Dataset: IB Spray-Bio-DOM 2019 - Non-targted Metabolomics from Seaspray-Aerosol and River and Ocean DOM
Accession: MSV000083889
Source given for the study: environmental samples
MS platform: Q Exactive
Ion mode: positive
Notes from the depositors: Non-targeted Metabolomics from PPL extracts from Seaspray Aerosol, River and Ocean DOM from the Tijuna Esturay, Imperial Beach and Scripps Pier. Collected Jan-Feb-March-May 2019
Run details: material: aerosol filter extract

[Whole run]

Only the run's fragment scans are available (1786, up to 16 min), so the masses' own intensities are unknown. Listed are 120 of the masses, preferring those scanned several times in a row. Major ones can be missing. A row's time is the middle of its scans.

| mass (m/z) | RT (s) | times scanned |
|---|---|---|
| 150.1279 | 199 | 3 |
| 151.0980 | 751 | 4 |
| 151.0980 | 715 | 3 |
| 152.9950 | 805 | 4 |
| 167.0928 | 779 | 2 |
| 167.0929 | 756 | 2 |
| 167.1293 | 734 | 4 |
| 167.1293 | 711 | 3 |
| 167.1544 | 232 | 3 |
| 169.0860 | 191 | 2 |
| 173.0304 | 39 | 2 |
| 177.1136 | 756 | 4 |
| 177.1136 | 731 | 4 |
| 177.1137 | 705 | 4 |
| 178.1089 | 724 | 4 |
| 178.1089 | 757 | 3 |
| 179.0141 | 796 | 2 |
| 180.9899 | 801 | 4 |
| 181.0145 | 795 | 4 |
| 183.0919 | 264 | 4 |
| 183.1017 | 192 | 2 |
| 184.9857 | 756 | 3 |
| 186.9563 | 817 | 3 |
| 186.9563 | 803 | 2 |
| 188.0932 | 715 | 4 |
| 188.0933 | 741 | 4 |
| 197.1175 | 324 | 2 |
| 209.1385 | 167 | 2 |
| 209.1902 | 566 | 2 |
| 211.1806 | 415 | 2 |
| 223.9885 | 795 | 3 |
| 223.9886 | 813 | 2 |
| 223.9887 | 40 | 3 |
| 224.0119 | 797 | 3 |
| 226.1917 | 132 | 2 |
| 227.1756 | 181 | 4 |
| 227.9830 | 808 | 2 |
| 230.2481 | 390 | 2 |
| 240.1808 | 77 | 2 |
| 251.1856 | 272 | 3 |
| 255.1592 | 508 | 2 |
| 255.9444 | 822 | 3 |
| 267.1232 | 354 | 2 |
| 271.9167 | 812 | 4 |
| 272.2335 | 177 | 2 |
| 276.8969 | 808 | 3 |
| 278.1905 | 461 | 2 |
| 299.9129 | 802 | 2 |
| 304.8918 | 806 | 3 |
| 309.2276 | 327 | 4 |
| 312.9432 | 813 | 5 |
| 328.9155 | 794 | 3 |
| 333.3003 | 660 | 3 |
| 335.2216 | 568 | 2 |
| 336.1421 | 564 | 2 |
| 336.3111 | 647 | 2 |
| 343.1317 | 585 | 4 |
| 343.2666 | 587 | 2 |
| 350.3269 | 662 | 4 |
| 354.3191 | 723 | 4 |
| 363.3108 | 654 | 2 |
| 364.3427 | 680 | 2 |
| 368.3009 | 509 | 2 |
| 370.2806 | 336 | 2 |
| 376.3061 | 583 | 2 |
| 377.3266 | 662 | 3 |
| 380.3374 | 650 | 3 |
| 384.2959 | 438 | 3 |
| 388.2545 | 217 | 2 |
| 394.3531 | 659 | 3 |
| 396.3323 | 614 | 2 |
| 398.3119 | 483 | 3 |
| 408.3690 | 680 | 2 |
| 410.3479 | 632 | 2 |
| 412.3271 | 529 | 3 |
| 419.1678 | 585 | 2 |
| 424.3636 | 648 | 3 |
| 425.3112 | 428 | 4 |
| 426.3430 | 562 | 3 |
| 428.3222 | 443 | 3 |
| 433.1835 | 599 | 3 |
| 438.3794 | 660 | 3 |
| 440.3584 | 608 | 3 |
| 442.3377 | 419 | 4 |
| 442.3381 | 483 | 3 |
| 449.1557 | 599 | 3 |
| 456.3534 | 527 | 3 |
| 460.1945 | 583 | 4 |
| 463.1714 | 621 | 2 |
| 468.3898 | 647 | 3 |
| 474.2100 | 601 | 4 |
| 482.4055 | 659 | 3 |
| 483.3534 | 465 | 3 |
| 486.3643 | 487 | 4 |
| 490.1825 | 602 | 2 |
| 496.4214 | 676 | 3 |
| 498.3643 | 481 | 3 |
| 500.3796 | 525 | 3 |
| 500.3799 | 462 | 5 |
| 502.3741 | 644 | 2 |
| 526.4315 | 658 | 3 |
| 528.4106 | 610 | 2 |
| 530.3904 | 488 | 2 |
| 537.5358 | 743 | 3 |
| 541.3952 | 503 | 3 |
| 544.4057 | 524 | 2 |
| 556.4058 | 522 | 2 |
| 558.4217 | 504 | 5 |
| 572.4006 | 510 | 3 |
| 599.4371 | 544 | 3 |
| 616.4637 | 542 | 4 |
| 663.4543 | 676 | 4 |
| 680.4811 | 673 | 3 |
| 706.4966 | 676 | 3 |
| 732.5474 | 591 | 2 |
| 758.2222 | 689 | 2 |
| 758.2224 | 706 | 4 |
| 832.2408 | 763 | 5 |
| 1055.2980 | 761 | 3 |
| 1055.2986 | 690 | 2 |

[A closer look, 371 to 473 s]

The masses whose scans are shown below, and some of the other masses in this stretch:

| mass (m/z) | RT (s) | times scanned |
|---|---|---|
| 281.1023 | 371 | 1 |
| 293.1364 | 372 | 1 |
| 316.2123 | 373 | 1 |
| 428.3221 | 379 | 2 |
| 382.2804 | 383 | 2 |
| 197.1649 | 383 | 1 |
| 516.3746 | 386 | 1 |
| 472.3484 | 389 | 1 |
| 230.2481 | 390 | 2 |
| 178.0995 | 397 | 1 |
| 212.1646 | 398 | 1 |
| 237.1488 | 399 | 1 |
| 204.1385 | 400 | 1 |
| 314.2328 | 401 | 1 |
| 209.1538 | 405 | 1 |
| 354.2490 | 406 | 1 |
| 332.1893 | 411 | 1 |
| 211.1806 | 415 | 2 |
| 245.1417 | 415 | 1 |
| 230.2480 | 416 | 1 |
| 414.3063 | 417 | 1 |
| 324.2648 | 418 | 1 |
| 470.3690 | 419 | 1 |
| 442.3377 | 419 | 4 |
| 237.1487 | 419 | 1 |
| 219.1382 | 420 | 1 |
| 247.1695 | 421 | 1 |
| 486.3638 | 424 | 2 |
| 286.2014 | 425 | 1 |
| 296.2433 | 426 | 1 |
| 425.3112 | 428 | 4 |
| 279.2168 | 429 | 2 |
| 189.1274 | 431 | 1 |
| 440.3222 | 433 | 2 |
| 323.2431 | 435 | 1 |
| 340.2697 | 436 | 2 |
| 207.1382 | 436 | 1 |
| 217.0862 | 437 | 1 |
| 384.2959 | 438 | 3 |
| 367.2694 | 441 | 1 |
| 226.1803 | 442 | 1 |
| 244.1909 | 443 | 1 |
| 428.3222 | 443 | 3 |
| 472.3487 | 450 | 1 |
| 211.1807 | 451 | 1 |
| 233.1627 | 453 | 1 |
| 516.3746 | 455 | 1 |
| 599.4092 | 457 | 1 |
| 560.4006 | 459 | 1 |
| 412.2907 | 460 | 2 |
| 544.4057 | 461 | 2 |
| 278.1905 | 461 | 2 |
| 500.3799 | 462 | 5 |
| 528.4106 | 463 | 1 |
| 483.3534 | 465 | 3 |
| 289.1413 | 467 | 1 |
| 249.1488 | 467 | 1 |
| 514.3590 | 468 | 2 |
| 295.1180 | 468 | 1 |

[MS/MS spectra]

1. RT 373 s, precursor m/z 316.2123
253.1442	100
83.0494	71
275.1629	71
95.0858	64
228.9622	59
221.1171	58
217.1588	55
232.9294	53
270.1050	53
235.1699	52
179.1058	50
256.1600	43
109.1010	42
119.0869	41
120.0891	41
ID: Ion C16H30NO5+, likely [M+NH4]+ of C16H26O5; structure open. A better scan would help confirm this. Confidence 0.85.
Annotated peaks: m/z 253.1442 C14H21O4+ | m/z 235.1699 C15H23O2+ | m/z 221.1171 C13H17O3+ | m/z 217.1588 C15H21O+ | m/z 109.1010 C8H13+ | m/z 95.0858 C7H11+ | m/z 83.0494 C5H7O+

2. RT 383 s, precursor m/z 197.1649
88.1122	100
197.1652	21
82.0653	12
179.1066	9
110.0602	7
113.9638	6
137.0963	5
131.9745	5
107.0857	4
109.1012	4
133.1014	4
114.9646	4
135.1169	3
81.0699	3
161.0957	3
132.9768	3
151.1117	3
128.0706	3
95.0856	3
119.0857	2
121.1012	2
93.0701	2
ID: Ion C11H21N2O+, likely [M+H]+ of C11H20N2O; structure open. Confidence 0.75.
Annotated peaks: m/z 197.1652 precursor | m/z 137.0963 C9H13O+ (C2H8N2 lost) | m/z 110.0602 C6H8NO+ (C5H13N lost) | m/z 109.1012 C8H13+ (C3H8N2O lost) | m/z 107.0857 C8H11+ (C3H10N2O lost) | m/z 88.1122 C5H14N+ (C6H7NO lost) | m/z 82.0653 C5H8N+ (C6H13NO lost)

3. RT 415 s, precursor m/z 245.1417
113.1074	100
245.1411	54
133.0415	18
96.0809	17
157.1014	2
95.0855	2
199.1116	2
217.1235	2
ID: Fragments with one fitting formula: 113.1074 C6H13N2+, 96.0809 C6H10N+.

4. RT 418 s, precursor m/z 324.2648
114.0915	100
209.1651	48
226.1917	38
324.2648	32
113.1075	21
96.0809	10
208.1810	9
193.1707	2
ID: Ion C18H34N3O2+, likely [M+H]+ of C18H33N3O2; structure open. Confidence 0.76.
Annotated peaks: m/z 324.2648 precursor | m/z 226.1917 C12H24N3O+ (C6H10O lost) | m/z 209.1651 C12H21N2O+ (C6H13NO lost) | m/z 208.1810 C12H22N3+ (C6H12O2 lost) | m/z 114.0915 C6H12NO+ | m/z 113.1075 C6H13N2+ | m/z 96.0809 C6H10N+
Possible structures for C18H33N3O2 [M+H]+ (probability): CCCCCC(=O)NCCCCCC(=O)NCCCCCC#N (in silico): 0.10 | none of these: 0.90

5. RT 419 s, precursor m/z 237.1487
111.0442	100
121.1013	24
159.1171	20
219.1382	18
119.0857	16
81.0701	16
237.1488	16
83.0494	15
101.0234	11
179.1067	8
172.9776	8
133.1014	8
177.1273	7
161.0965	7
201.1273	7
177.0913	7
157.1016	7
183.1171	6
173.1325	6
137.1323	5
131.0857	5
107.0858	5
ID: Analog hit: 7-methylidene-10-oxo-4-propan-2-ylundec-5-enoic acid | C=C(C=CC(CCC(=O)O)C(C)C)CCC(C)=O | [M+H]+ | delta -16.0313 | -CH4. That gives C14H20O3 ([M+H]+). Treat the relationship as a lead only.
Annotated peaks: m/z 237.1488 precursor | m/z 219.1382 C14H19O2+ (H2O lost) | m/z 201.1273 C14H17O+ (2 H2O lost) | m/z 183.1171 C14H15+ (3 H2O lost) | m/z 179.1067 C11H15O2+ (C3H6O lost) | m/z 177.1273 C12H17O+ (C2H4O2 lost) | m/z 173.1325 C13H17+ (CH2O2 + H2O lost) | m/z 161.0965 C11H13O+ (C3H8O2 lost) | m/z 159.1171 C12H15+ (C2H6O3 lost) | m/z 157.1016 C12H13+ | m/z 133.1014 C10H13+ (C4H8O3 lost) | m/z 131.0857 C10H11+ (C4H10O3 lost) | m/z 121.1013 C9H13+ (C5H8O3 lost) | m/z 119.0857 C9H11+ (C5H10O3 lost) | m/z 111.0442 C6H7O2+ (C8H14O lost) | m/z 107.0858 C8H11+ (C6H10O3 lost) | m/z 81.0701 C6H9+ (C8H12O3 lost)

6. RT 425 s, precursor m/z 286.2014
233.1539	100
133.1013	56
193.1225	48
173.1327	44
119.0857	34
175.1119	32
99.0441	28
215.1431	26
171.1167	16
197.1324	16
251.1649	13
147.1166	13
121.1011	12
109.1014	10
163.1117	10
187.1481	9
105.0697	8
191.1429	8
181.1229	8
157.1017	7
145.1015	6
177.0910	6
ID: Ion formula C15H28NO4+; adduct and structure open. Confidence 1.00.
Annotated peaks: m/z 251.1649 C15H23O3+ (H2O + NH3 lost) | m/z 233.1539 C15H21O2+ (2 H2O + NH3 lost) | m/z 215.1431 C15H19O+ | m/z 197.1324 C15H17+ | m/z 193.1225 C12H17O2+ | m/z 191.1429 C13H19O+ | m/z 187.1481 C14H19+ | m/z 181.1229 C11H17O2+ (C4H11NO2 lost) | m/z 175.1119 C12H15O+ | m/z 173.1327 C13H17+ | m/z 171.1167 C13H15+ | m/z 157.1017 C12H13+ | m/z 147.1166 C11H15+ | m/z 145.1015 C11H13+ | m/z 133.1013 C10H13+ | m/z 121.1011 C9H13+ (C6H15NO4 lost) | m/z 119.0857 C9H11+ | m/z 109.1014 C8H13+ (C7H15NO4 lost) | m/z 105.0697 C8H9+ | m/z 99.0441 C5H7O2+ (C10H21NO2 lost)

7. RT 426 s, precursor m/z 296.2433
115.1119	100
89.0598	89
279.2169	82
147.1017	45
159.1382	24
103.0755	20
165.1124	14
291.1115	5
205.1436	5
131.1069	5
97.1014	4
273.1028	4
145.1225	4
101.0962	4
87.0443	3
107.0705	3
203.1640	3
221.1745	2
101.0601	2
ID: Ion C14H34NO5+, likely [M+NH4]+ of C14H30O5; structure open. Confidence 0.97. Likely class: Organooxygen compounds.
Annotated peaks: m/z 279.2169 C14H31O5+ (NH3 lost) | m/z 165.1124 C7H17O4+ (C7H17NO lost) | m/z 159.1382 C9H19O2+ | m/z 147.1017 C7H15O3+ | m/z 145.1225 C8H17O2+ | m/z 131.1069 C7H15O2+ | m/z 115.1119 C7H15O+ | m/z 103.0755 C5H11O2+ | m/z 97.1014 C7H13+ | m/z 89.0598 C4H9O2+
Possible structures for C14H30O5 [M+NH4]+ (probability): CCCCOCCCOCCCOCCOCCO (in silico): 0.10 | CCCCOCC(C)OCC(C)OCCOCCO (in silico): 0.03 | none of these: 0.87

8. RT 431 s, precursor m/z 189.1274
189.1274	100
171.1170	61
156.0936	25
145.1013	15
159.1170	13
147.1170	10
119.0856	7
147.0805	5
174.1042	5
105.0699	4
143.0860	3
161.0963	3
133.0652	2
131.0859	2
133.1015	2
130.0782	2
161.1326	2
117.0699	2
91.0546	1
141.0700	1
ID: Ion formula C13H17O+; adduct and structure open. Confidence 1.00.
Annotated peaks: m/z 189.1274 precursor | m/z 171.1170 C13H15+ (H2O lost) | m/z 161.0963 C11H13O+ (C2H4 lost) | m/z 159.1170 C12H15+ (CH2O lost) | m/z 156.0936 C12H12+• | m/z 147.1170 C11H15+ (C2H2O lost) | m/z 147.0805 C10H11O+ (C3H6 lost) | m/z 145.1013 C11H13+ (C2H4O lost) | m/z 143.0860 C11H11+ (C2H6O lost) | m/z 119.0856 C9H11+ (C4H6O lost) | m/z 105.0699 C8H9+ (C5H8O lost)

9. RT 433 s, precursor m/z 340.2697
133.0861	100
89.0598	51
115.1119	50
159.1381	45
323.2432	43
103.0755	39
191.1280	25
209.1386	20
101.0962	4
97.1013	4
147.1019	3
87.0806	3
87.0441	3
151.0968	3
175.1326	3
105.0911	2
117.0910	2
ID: Ion C16H38NO6+, likely [M+NH4]+ of C16H34O6; structure open. Confidence 0.99. Likely class: Organooxygen compounds.
Annotated peaks: m/z 323.2432 C16H35O6+ (NH3 lost) | m/z 209.1386 C9H21O5+ (C7H17NO lost) | m/z 159.1381 C9H19O2+ | m/z 133.0861 C6H13O3+ | m/z 115.1119 C7H15O+ | m/z 103.0755 C5H11O2+ | m/z 101.0962 C6H13O+ | m/z 89.0598 C4H9O2+

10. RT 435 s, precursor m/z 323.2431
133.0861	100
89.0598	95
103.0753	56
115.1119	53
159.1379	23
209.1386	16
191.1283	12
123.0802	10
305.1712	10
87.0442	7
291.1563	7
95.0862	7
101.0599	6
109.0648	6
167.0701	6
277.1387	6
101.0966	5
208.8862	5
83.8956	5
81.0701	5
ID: Appears at about the same time as scan 9, and together they fit one molecule, C16H34O6, as [M+NH4]+ there and [M+H]+ here. The ion is then C16H35O6+.
Annotated peaks: m/z 209.1386 C9H21O5+ (C7H14O lost) | m/z 191.1283 C9H19O4+ (C7H16O2 lost) | m/z 159.1379 C9H19O2+ (C7H16O4 lost) | m/z 133.0861 C6H13O3+ (C10H22O3 lost) | m/z 123.0802 C8H11O+ | m/z 115.1119 C7H15O+ | m/z 109.0648 C7H9O+ | m/z 103.0753 C5H11O2+ | m/z 101.0966 C6H13O+ | m/z 101.0599 C5H9O2+ | m/z 95.0862 C7H11+ | m/z 89.0598 C4H9O2+ | m/z 87.0442 C4H7O2+ | m/z 81.0701 C6H9+
Possible structures for C16H34O6 [M+H]+ (probability): CCCCCOCCOCCOCCOCCOCCOC: 0.17 | none of these: 0.83

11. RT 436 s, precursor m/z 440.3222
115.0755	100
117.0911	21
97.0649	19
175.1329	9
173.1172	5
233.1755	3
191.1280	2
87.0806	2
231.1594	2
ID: Ion C21H46NO8+, likely [M+NH4]+ of C21H42O8; structure open. Confidence 0.99. Likely class: Organooxygen compounds.
Annotated peaks: m/z 175.1329 C9H19O3+ | m/z 173.1172 C9H17O3+ | m/z 117.0911 C6H13O2+ | m/z 115.0755 C6H11O2+ | m/z 97.0649 C6H9O+
Possible structures for C21H42O8 [M+NH4]+ (probability): CC(O)COC(C)COC(C)COC(C)COC(C)COC(C)COCC1CO1 (in silico): 0.13 | none of these: 0.87

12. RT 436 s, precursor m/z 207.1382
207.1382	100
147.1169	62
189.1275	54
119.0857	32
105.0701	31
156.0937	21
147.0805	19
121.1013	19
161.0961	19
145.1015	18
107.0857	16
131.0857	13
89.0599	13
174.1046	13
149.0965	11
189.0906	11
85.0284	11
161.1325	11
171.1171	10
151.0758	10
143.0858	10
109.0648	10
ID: Ion C13H19O2+, likely [M+H]+ of C13H18O2; structure open. Confidence 0.77.
Annotated peaks: m/z 207.1382 precursor | m/z 189.1275 C13H17O+ (H2O lost) | m/z 174.1046 C12H14O+• | m/z 171.1171 C13H15+ (2 H2O lost) | m/z 161.1325 C12H17+ (CH2O2 lost) | m/z 161.0961 C11H13O+ (C2H6O lost) | m/z 156.0937 C12H12+• | m/z 151.0758 C9H11O2+ (C4H8 lost) | m/z 149.0965 C10H13O+ (C3H6O lost) | m/z 147.1169 C11H15+ (C2H4O2 lost) | m/z 147.0805 C10H11O+ (C3H8O lost) | m/z 145.1015 C11H13+ (C2H6O2 lost) | m/z 143.0858 C11H11+ | m/z 131.0857 C10H11+ (C3H8O2 lost) | m/z 121.1013 C9H13+ (C4H6O2 lost) | m/z 119.0857 C9H11+ (C4H8O2 lost) | m/z 109.0648 C7H9O+ (C6H10O lost) | m/z 107.0857 C8H11+ (C5H8O2 lost) | m/z 105.0701 C8H9+ (C5H10O2 lost) | m/z 85.0284 C4H5O2+ (C9H14 lost)
Possible structures for C13H18O2 [M+H]+ (probability): CC1=CCC2(O1)C(C)=CC(=O)CC2(C)C: 0.05 | 4-Oxo-b-ionone, CC(=O)C=CC1=C(C)C(=O)CCC1(C)C: 0.05 | 3,5,5-trimethyl-4-[(E)-3-oxobut-1-enyl]cyclohex-2-en-1-one, CC(=O)C=CC1C(C)=CC(=O)CC1(C)C: 0.05 | C=C1C=CCC(C)(C)C1(O)C=CC(C)=O: 0.03 | none of these: 0.82

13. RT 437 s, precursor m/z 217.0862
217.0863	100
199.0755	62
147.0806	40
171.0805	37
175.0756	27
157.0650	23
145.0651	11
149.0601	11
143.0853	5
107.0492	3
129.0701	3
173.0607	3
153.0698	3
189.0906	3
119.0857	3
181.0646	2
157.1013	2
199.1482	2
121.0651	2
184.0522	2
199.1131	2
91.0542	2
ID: Ion C13H13O3+, likely [M+H]+ of C13H12O3; structure open. Confidence 0.86.
Annotated peaks: m/z 217.0863 precursor | m/z 199.0755 C13H11O2+ (H2O lost) | m/z 189.0906 C12H13O2+ (CO lost) | m/z 175.0756 C11H11O2+ (C2H2O lost) | m/z 173.0607 C11H9O2+ (C2H4O lost) | m/z 171.0805 C12H11O+ (CH2O2 lost) | m/z 157.0650 C11H9O+ (C2H4O2 lost) | m/z 153.0698 C12H9+ (CH2O2 + H2O lost) | m/z 149.0601 C9H9O2+ (C4H4O lost) | m/z 147.0806 C10H11O+ (C3H2O2 lost) | m/z 145.0651 C10H9O+ (C3H4O2 lost) | m/z 143.0853 C11H11+ (C2H2O3 lost) | m/z 129.0701 C10H9+ (C3H4O3 lost) | m/z 119.0857 C9H11+ (C4H2O3 lost) | m/z 107.0492 C7H7O+ (C6H6O2 lost)

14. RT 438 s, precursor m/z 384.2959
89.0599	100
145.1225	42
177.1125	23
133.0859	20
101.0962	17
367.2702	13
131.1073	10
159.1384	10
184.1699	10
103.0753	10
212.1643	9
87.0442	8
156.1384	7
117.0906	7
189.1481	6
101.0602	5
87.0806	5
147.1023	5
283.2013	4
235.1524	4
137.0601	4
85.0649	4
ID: Ion C18H42NO7+, likely [M+NH4]+ of C18H38O7; structure open. Confidence 0.98. Likely class: Organooxygen compounds.
Annotated peaks: m/z 367.2702 C18H39O7+ (NH3 lost) | m/z 189.1481 C10H21O3+ | m/z 184.1699 C11H22NO+ | m/z 177.1125 C8H17O4+ | m/z 159.1384 C9H19O2+ | m/z 156.1384 C9H18NO+ | m/z 147.1023 C7H15O3+ | m/z 145.1225 C8H17O2+ | m/z 133.0859 C6H13O3+ | m/z 131.1073 C7H15O2+ | m/z 117.0906 C6H13O2+ | m/z 103.0753 C5H11O2+ | m/z 101.0962 C6H13O+ | m/z 101.0602 C5H9O2+ | m/z 89.0599 C4H9O2+ | m/z 87.0806 C5H11O+ | m/z 87.0442 C4H7O2+

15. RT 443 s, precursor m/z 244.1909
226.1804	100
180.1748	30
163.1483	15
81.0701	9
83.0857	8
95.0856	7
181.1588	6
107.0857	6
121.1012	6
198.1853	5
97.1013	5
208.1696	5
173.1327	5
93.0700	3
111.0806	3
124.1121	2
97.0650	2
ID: Ion C13H26NO3+, likely [M+H]+ of C13H25NO3; structure open. Confidence 0.99. Likely class: Fatty Acyls.
Annotated peaks: m/z 226.1804 C13H24NO2+ (H2O lost) | m/z 208.1696 C13H22NO+ (2 H2O lost) | m/z 198.1853 C12H24NO+ (CH2O2 lost) | m/z 181.1588 C12H21O+ (CH5NO2 lost) | m/z 180.1748 C12H22N+ (CH2O2 + H2O lost) | m/z 173.1327 C13H17+ | m/z 163.1483 C12H19+ | m/z 121.1012 C9H13+ | m/z 107.0857 C8H11+ | m/z 97.1013 C7H13+ (C6H13NO3 lost) | m/z 95.0856 C7H11+ (C6H15NO3 lost) | m/z 83.0857 C6H11+ (C7H15NO3 lost) | m/z 81.0701 C6H9+ (C7H17NO3 lost)
Possible structures for C13H25NO3 [M+H]+ (probability): 13-amino-13-oxotridecanoic acid, NC(=O)CCCCCCCCCCCC(=O)O (in silico): 0.21 | none of these: 0.79

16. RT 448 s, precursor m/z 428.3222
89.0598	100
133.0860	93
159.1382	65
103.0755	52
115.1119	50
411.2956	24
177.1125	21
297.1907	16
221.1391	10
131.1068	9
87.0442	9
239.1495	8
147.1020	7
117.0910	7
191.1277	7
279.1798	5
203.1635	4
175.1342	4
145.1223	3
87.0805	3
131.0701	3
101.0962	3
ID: Ion C20H46NO8+, likely [M+NH4]+ of C20H42O8; structure open. Confidence 0.99.
Annotated peaks: m/z 411.2956 C20H43O8+ (NH3 lost) | m/z 297.1907 C13H29O7+ (C7H17NO lost) | m/z 239.1495 C10H23O6+ (C10H23NO2 lost) | m/z 221.1391 C10H21O5+ | m/z 203.1635 C11H23O3+ | m/z 191.1277 C9H19O4+ | m/z 177.1125 C8H17O4+ | m/z 159.1382 C9H19O2+ | m/z 147.1020 C7H15O3+ | m/z 133.0860 C6H13O3+ | m/z 131.1068 C7H15O2+ | m/z 117.0910 C6H13O2+ | m/z 115.1119 C7H15O+ | m/z 103.0755 C5H11O2+ | m/z 89.0598 C4H9O2+ | m/z 87.0442 C4H7O2+
Possible structures for C20H42O8 [M+NH4]+ (probability): CCC(C)COCCOCCOCCOCCOCCOCCOCCOC: 0.07 | CCCCCOCCOCCOCCOCCOCCOCCOCCOC: 0.06 | none of these: 0.87

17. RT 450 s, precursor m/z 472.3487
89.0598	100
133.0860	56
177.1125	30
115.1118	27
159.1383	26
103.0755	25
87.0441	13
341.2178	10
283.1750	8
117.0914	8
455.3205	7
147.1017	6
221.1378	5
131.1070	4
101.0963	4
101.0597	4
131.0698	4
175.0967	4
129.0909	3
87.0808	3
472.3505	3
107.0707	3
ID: Ion C22H50NO9+, likely [M+NH4]+ of C22H46O9; structure open. Confidence 0.98. Likely class: Organooxygen compounds.
Annotated peaks: m/z 472.3505 precursor | m/z 341.2178 C15H33O8+ (C7H17NO lost) | m/z 283.1750 C12H27O7+ (C10H23NO2 lost) | m/z 221.1378 C10H21O5+ | m/z 177.1125 C8H17O4+ | m/z 159.1383 C9H19O2+ | m/z 147.1017 C7H15O3+ | m/z 133.0860 C6H13O3+ | m/z 131.1070 C7H15O2+ | m/z 131.0698 C6H11O3+ | m/z 117.0914 C6H13O2+ | m/z 115.1118 C7H15O+ | m/z 103.0755 C5H11O2+ | m/z 101.0963 C6H13O+ | m/z 101.0597 C5H9O2+ | m/z 89.0598 C4H9O2+ | m/z 87.0441 C4H7O2+

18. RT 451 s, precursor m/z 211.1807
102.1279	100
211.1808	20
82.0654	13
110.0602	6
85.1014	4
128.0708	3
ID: Ion formula C12H23N2O+; adduct and structure open. Confidence 1.00.
Annotated peaks: m/z 211.1808 precursor | m/z 110.0602 C6H8NO+ (C6H15N lost) | m/z 102.1279 C6H16N+ (C6H7NO lost) | m/z 82.0654 C5H8N+ (C7H15NO lost)

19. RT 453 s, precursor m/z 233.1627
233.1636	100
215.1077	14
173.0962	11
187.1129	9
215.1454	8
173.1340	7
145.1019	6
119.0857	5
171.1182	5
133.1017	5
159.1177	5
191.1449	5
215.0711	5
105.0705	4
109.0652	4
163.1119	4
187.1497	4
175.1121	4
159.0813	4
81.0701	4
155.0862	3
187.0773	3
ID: Ion formula C12H22N2NaO+; adduct and structure open. This ion alone may not settle the call.

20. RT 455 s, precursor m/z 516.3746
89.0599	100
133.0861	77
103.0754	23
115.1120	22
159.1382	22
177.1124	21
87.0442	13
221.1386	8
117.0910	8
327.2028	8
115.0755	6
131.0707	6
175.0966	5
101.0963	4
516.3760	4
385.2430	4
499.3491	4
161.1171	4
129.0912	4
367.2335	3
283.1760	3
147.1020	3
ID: Ion C24H54NO10+, likely [M+NH4]+ of C24H50O10; structure open. Confidence 0.99. Likely class: Organooxygen compounds.
Annotated peaks: m/z 516.3760 precursor | m/z 499.3491 C24H51O10+ (NH3 lost) | m/z 385.2430 C17H37O9+ (C7H17NO lost) | m/z 327.2028 C14H31O8+ (C10H23NO2 lost) | m/z 221.1386 C10H21O5+ | m/z 177.1124 C8H17O4+ | m/z 175.0966 C8H15O4+ | m/z 159.1382 C9H19O2+ | m/z 133.0861 C6H13O3+ | m/z 131.0707 C6H11O3+ | m/z 117.0910 C6H13O2+ | m/z 115.1120 C7H15O+ | m/z 115.0755 C6H11O2+ | m/z 103.0754 C5H11O2+ | m/z 101.0963 C6H13O+ | m/z 89.0599 C4H9O2+ | m/z 87.0442 C4H7O2+

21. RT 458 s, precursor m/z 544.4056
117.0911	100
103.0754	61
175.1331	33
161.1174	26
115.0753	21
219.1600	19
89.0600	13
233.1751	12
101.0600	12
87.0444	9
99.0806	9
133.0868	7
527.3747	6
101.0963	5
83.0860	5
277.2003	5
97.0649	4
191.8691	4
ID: Ion C26H58NO10+, likely [M+NH4]+ of C26H54O10; structure open. Confidence 0.99.
Annotated peaks: m/z 233.1751 C12H25O4+ | m/z 219.1600 C11H23O4+ | m/z 175.1331 C9H19O3+ | m/z 161.1174 C8H17O3+ | m/z 133.0868 C6H13O3+ | m/z 117.0911 C6H13O2+ | m/z 115.0753 C6H11O2+ | m/z 103.0754 C5H11O2+ | m/z 101.0963 C6H13O+ | m/z 101.0600 C5H9O2+ | m/z 99.0806 C6H11O+ | m/z 97.0649 C6H9O+ | m/z 89.0600 C4H9O2+ | m/z 87.0444 C4H7O2+ | m/z 83.0860 C6H11+
Possible structures for C26H54O10 [M+NH4]+ (probability): CC(O)COC(C)COC(C)COC(C)COC(C)COC(C)COC(C)COC(C)COCCO (in silico): 0.15 | CCOCC(O)COC(C)COC(C)COC(C)COC(C)COC(C)COC(C)COC(C)CO: 0.05 | CC(CO)OCC(C)OCC(C)OCC(C)OCC(C)OCC(C)OCC(C)OCC(C)OCCO (in silico): 0.05 | none of these: 0.75

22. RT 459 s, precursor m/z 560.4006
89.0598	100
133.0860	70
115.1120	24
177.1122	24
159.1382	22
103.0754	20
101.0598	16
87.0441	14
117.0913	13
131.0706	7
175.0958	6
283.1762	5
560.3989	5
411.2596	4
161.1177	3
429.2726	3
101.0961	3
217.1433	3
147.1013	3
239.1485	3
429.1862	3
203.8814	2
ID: Ion C26H58NO11+, likely [M+NH4]+ of C26H54O11; structure open. Confidence 0.99. Likely class: Organooxygen compounds.
Annotated peaks: m/z 560.3989 precursor | m/z 283.1762 C12H27O7+ | m/z 177.1122 C8H17O4+ | m/z 175.0958 C8H15O4+ | m/z 159.1382 C9H19O2+ | m/z 133.0860 C6H13O3+ | m/z 131.0706 C6H11O3+ | m/z 117.0913 C6H13O2+ | m/z 115.1120 C7H15O+ | m/z 103.0754 C5H11O2+ | m/z 101.0598 C5H9O2+ | m/z 89.0598 C4H9O2+ | m/z 87.0441 C4H7O2+

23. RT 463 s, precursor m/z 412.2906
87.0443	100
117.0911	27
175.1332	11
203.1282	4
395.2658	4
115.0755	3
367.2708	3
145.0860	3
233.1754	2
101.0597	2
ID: Ion C19H42NO8+, likely [M+NH4]+ of C19H38O8; structure open. Confidence 0.97.
Annotated peaks: m/z 203.1282 C10H19O4+ | m/z 175.1332 C9H19O3+ | m/z 117.0911 C6H13O2+ | m/z 87.0443 C4H7O2+
Possible structures for C19H38O8 [M+NH4]+ (probability): CC(O)COC(C)COC(C)COC(C)COC(C)COC(C)COC=O (in silico): 0.14 | CC(COC(C)COC(C)COC(C)COC(C)COC(C)CO)OC=O (in silico): 0.06 | none of these: 0.80

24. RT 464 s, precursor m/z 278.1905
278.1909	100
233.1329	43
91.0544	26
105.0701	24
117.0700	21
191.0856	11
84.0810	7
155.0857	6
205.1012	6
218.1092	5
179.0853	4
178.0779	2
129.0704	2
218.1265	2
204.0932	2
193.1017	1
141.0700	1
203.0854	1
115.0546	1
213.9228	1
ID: Level 2: Amitriptyline | C20H23N | [M+H]+ | CN(C)CCC=C1c2ccccc2CCc2ccccc21.
Annotated peaks: m/z 278.1909 precursor | m/z 233.1329 C18H17+ (C2H7N lost) | m/z 218.1092 C17H14+• | m/z 205.1012 C16H13+ from *C=C1c2ccccc2CCc2ccccc21 | m/z 193.1017 C15H13+ (C5H11N lost) | m/z 191.0856 C15H11+ (C5H13N lost) | m/z 179.0853 C14H11+ (C6H13N lost) | m/z 155.0857 C12H11+ (C8H13N lost) | m/z 141.0700 C11H9+ (C9H15N lost) | m/z 129.0704 C10H9+ (C10H15N lost) | m/z 117.0700 C9H9+ (C11H15N lost) | m/z 115.0546 C9H7+ (C11H17N lost) | m/z 105.0701 C8H9+ (C12H15N lost) | m/z 91.0544 C7H7+ benzyl/tropylium | m/z 84.0810 C5H10N+ (C15H14 lost)

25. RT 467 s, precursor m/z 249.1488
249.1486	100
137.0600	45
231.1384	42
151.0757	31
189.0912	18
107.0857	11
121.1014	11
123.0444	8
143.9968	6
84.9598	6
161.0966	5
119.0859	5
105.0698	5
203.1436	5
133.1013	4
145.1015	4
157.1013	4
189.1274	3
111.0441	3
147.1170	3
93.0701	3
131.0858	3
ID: Ion C15H21O3+, likely [M+H]+ of C15H20O3; structure open. Confidence 0.96.
Annotated peaks: m/z 249.1486 precursor | m/z 231.1384 C15H19O2+ (H2O lost) | m/z 203.1436 C14H19O+ (CH2O2 lost) | m/z 189.1274 C13H17O+ (C2H4O2 lost) | m/z 189.0912 C12H13O2+ (C3H8O lost) | m/z 161.0966 C11H13O+ (C4H8O2 lost) | m/z 157.1013 C12H13+ (C3H8O3 lost) | m/z 151.0757 C9H11O2+ (C6H10O lost) | m/z 147.1170 C11H15+ (C4H6O3 lost) | m/z 145.1015 C11H13+ (C4H8O3 lost) | m/z 137.0600 C8H9O2+ (C7H12O lost) | m/z 133.1013 C10H13+ (C5H8O3 lost) | m/z 131.0858 C10H11+ (C5H10O3 lost) | m/z 123.0444 C7H7O2+ (C8H14O lost) | m/z 121.1014 C9H13+ (C6H8O3 lost) | m/z 119.0859 C9H11+ (C6H10O3 lost) | m/z 111.0441 C6H7O2+ (C9H14O lost) | m/z 107.0857 C8H11+ (C7H10O3 lost) | m/z 105.0698 C8H9+ (C7H12O3 lost) | m/z 93.0701 C7H9+ (C8H12O3 lost)

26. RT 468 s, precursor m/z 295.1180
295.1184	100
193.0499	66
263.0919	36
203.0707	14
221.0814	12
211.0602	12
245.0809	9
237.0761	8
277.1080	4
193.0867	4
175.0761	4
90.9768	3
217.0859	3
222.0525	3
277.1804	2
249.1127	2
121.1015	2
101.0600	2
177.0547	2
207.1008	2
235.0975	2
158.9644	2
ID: Ion C15H19O6+, likely [M+H]+ of C15H18O6; structure open. Confidence 0.84.
Annotated peaks: m/z 295.1184 precursor | m/z 277.1080 C15H17O5+ (H2O lost) | m/z 263.0919 C14H15O5+ (CH4O lost) | m/z 245.0809 C14H13O4+ | m/z 237.0761 C12H13O5+ (C3H6O lost) | m/z 221.0814 C12H13O4+ (C3H6O2 lost) | m/z 217.0859 C13H13O3+ (C2H6O3 lost) | m/z 211.0602 C10H11O5+ (C5H8O lost) | m/z 203.0707 C12H11O3+ (C3H8O3 lost) | m/z 193.0867 C11H13O3+ (C4H6O3 lost) | m/z 193.0499 C10H9O4+ (C5H10O2 lost) | m/z 175.0761 C11H11O2+ (C4H8O4 lost)
Possible structures for C15H18O6 [M+H]+ (probability): Erinaceolactone G, COC(=O)CC(C)Cc1c(OC)cc2c(c1O)COC2=O: 0.18 | COc1cc(O)c2c(c1)C1OC(C)(OC)CC1(O)CC2=O: 0.03 | none of these: 0.79

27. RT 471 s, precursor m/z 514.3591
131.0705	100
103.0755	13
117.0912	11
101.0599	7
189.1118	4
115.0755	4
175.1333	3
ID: Ion C24H52NO10+, likely [M+NH4]+ of C24H48O10; structure open. Confidence 0.98. Likely class: Organooxygen compounds.
Annotated peaks: m/z 189.1118 C9H17O4+ | m/z 131.0705 C6H11O3+ | m/z 117.0912 C6H13O2+ | m/z 103.0755 C5H11O2+ | m/z 101.0599 C5H9O2+
Possible structures for C24H48O10 [M+NH4]+ (probability): CC(O)COC(C)COC(C)COC(C)COC(C)COC(C)COC(C)COC(C)C(=O)O (in silico): 0.13 | CC(O)COC(C)COC(C)COC(C)COC(C)COC(C)COC(C)COCCC(=O)O: 0.10 | CC(O)COC(C)COC(C)COC(C)C(=O)OC(C)COC(C)COC(C)COC(C)CO: 0.04 | none of these: 0.73

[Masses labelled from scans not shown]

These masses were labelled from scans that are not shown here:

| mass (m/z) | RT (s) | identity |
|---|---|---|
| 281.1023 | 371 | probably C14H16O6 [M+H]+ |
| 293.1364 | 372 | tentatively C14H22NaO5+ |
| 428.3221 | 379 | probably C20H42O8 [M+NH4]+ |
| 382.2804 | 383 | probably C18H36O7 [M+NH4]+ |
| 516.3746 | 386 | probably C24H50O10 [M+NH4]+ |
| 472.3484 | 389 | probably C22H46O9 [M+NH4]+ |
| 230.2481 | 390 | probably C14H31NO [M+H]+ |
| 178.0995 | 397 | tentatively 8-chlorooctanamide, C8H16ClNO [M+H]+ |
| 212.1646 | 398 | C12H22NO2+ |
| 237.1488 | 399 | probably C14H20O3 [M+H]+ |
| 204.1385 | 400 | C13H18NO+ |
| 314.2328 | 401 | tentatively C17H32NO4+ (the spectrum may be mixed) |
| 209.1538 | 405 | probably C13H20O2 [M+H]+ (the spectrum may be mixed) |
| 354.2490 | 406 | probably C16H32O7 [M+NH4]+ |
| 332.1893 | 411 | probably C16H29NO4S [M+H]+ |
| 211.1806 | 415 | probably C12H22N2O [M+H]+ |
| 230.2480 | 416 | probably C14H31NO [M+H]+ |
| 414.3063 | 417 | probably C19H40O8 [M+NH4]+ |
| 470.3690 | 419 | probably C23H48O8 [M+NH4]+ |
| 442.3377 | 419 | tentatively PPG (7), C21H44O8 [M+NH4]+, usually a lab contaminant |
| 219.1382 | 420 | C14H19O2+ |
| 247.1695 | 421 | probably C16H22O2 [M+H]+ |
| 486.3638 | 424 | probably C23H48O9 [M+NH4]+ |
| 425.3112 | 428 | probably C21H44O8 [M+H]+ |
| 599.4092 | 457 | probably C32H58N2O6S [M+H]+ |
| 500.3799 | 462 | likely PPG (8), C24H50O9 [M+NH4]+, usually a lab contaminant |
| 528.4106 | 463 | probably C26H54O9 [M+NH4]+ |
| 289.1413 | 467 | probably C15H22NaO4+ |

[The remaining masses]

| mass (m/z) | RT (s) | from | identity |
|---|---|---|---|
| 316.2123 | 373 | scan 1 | probably C16H26O5 [M+NH4]+ |
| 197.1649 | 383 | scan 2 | probably C11H20N2O [M+H]+ |
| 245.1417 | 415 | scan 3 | unknown |
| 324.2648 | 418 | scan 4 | probably C18H33N3O2 [M+H]+ |
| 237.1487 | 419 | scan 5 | probably C14H20O3 [M+H]+ |
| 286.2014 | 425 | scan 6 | C15H28NO4+ |
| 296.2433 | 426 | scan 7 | probably C14H30O5 [M+NH4]+, in a PEG-type series, so probably a contaminant |
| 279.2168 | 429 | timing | probably [M+H]+ of the molecule that gives 296.2433 (C14H30O5), in a PEG-type series, so probably a contaminant |
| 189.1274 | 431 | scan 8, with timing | probably [M+H-H2O]+ of the molecule that gives 207.1382 (C13H18O2) |
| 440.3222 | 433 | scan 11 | probably C21H42O8 [M+NH4]+ |
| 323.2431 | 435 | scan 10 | probably C16H34O6 [M+H]+ |
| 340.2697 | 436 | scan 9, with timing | probably [M+NH4]+ of the molecule that gives 323.2431 (C16H34O6) |
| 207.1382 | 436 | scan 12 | probably C13H18O2 [M+H]+ |
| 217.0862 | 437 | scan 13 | probably C13H12O3 [M+H]+ |
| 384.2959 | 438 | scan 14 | probably C18H38O7 [M+NH4]+, in a PEG-type series, so probably a contaminant |
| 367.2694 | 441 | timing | probably [M+H]+ of the molecule that gives 384.2959 (C18H38O7), in a PEG-type series, so probably a contaminant |
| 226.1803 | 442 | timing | probably [M+H-H2O]+ of the molecule that gives 244.1909 (C13H25NO3) |
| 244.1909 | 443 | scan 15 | probably C13H25NO3 [M+H]+ |
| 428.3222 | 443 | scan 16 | probably C20H42O8 [M+NH4]+, in a PEG-type series, so probably a contaminant |
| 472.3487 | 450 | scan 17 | probably C22H46O9 [M+NH4]+, in a PEG-type series, so probably a contaminant |
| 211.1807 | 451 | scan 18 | C12H23N2O+ |
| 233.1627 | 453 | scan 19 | probably C12H22N2NaO+ |
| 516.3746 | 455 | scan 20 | probably C24H50O10 [M+NH4]+, in a PEG-type series, so probably a contaminant |
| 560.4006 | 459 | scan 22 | probably C26H54O11 [M+NH4]+, in a PEG-type series, so probably a contaminant |
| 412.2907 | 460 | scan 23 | probably C19H38O8 [M+NH4]+ |
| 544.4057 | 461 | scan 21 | probably C26H54O10 [M+NH4]+ |
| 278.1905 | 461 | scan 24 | putatively Amitriptyline, C20H23N [M+H]+ |
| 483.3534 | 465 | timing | probably [M+H]+ of the molecule that gives 500.3799 (likely PPG (8)), usually a lab contaminant |
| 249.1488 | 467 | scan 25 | probably C15H20O3 [M+H]+ |
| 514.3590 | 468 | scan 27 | probably C24H48O10 [M+NH4]+ |
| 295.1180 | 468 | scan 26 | probably C15H18O6 [M+H]+ |

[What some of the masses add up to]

- At 426 s, 2 masses probably come from one molecule, C14H30O5, in a PEG-type series, so probably a contaminant: 296.2433 [M+NH4]+ and 279.2168 [M+H]+.
- At 435 s, 2 masses probably come from one molecule, C16H34O6: 323.2431 [M+H]+ and 340.2697 [M+NH4]+.
- At 436 s, 2 masses probably come from one molecule, C13H18O2: 207.1382 [M+H]+ and 189.1274 [M+H-H2O]+.
- At 438 s, 2 masses probably come from one molecule, C18H38O7, in a PEG-type series, so probably a contaminant: 384.2959 [M+NH4]+ and 367.2694 [M+H]+.
- At 443 s, 2 masses probably come from one molecule, C13H25NO3: 244.1909 [M+H]+ and 226.1803 [M+H-H2O]+.
- At 462 s, 2 masses probably come from one molecule, likely PPG (8) (C24H50O9), usually a lab contaminant: 500.3799 [M+NH4]+ and 483.3534 [M+H]+.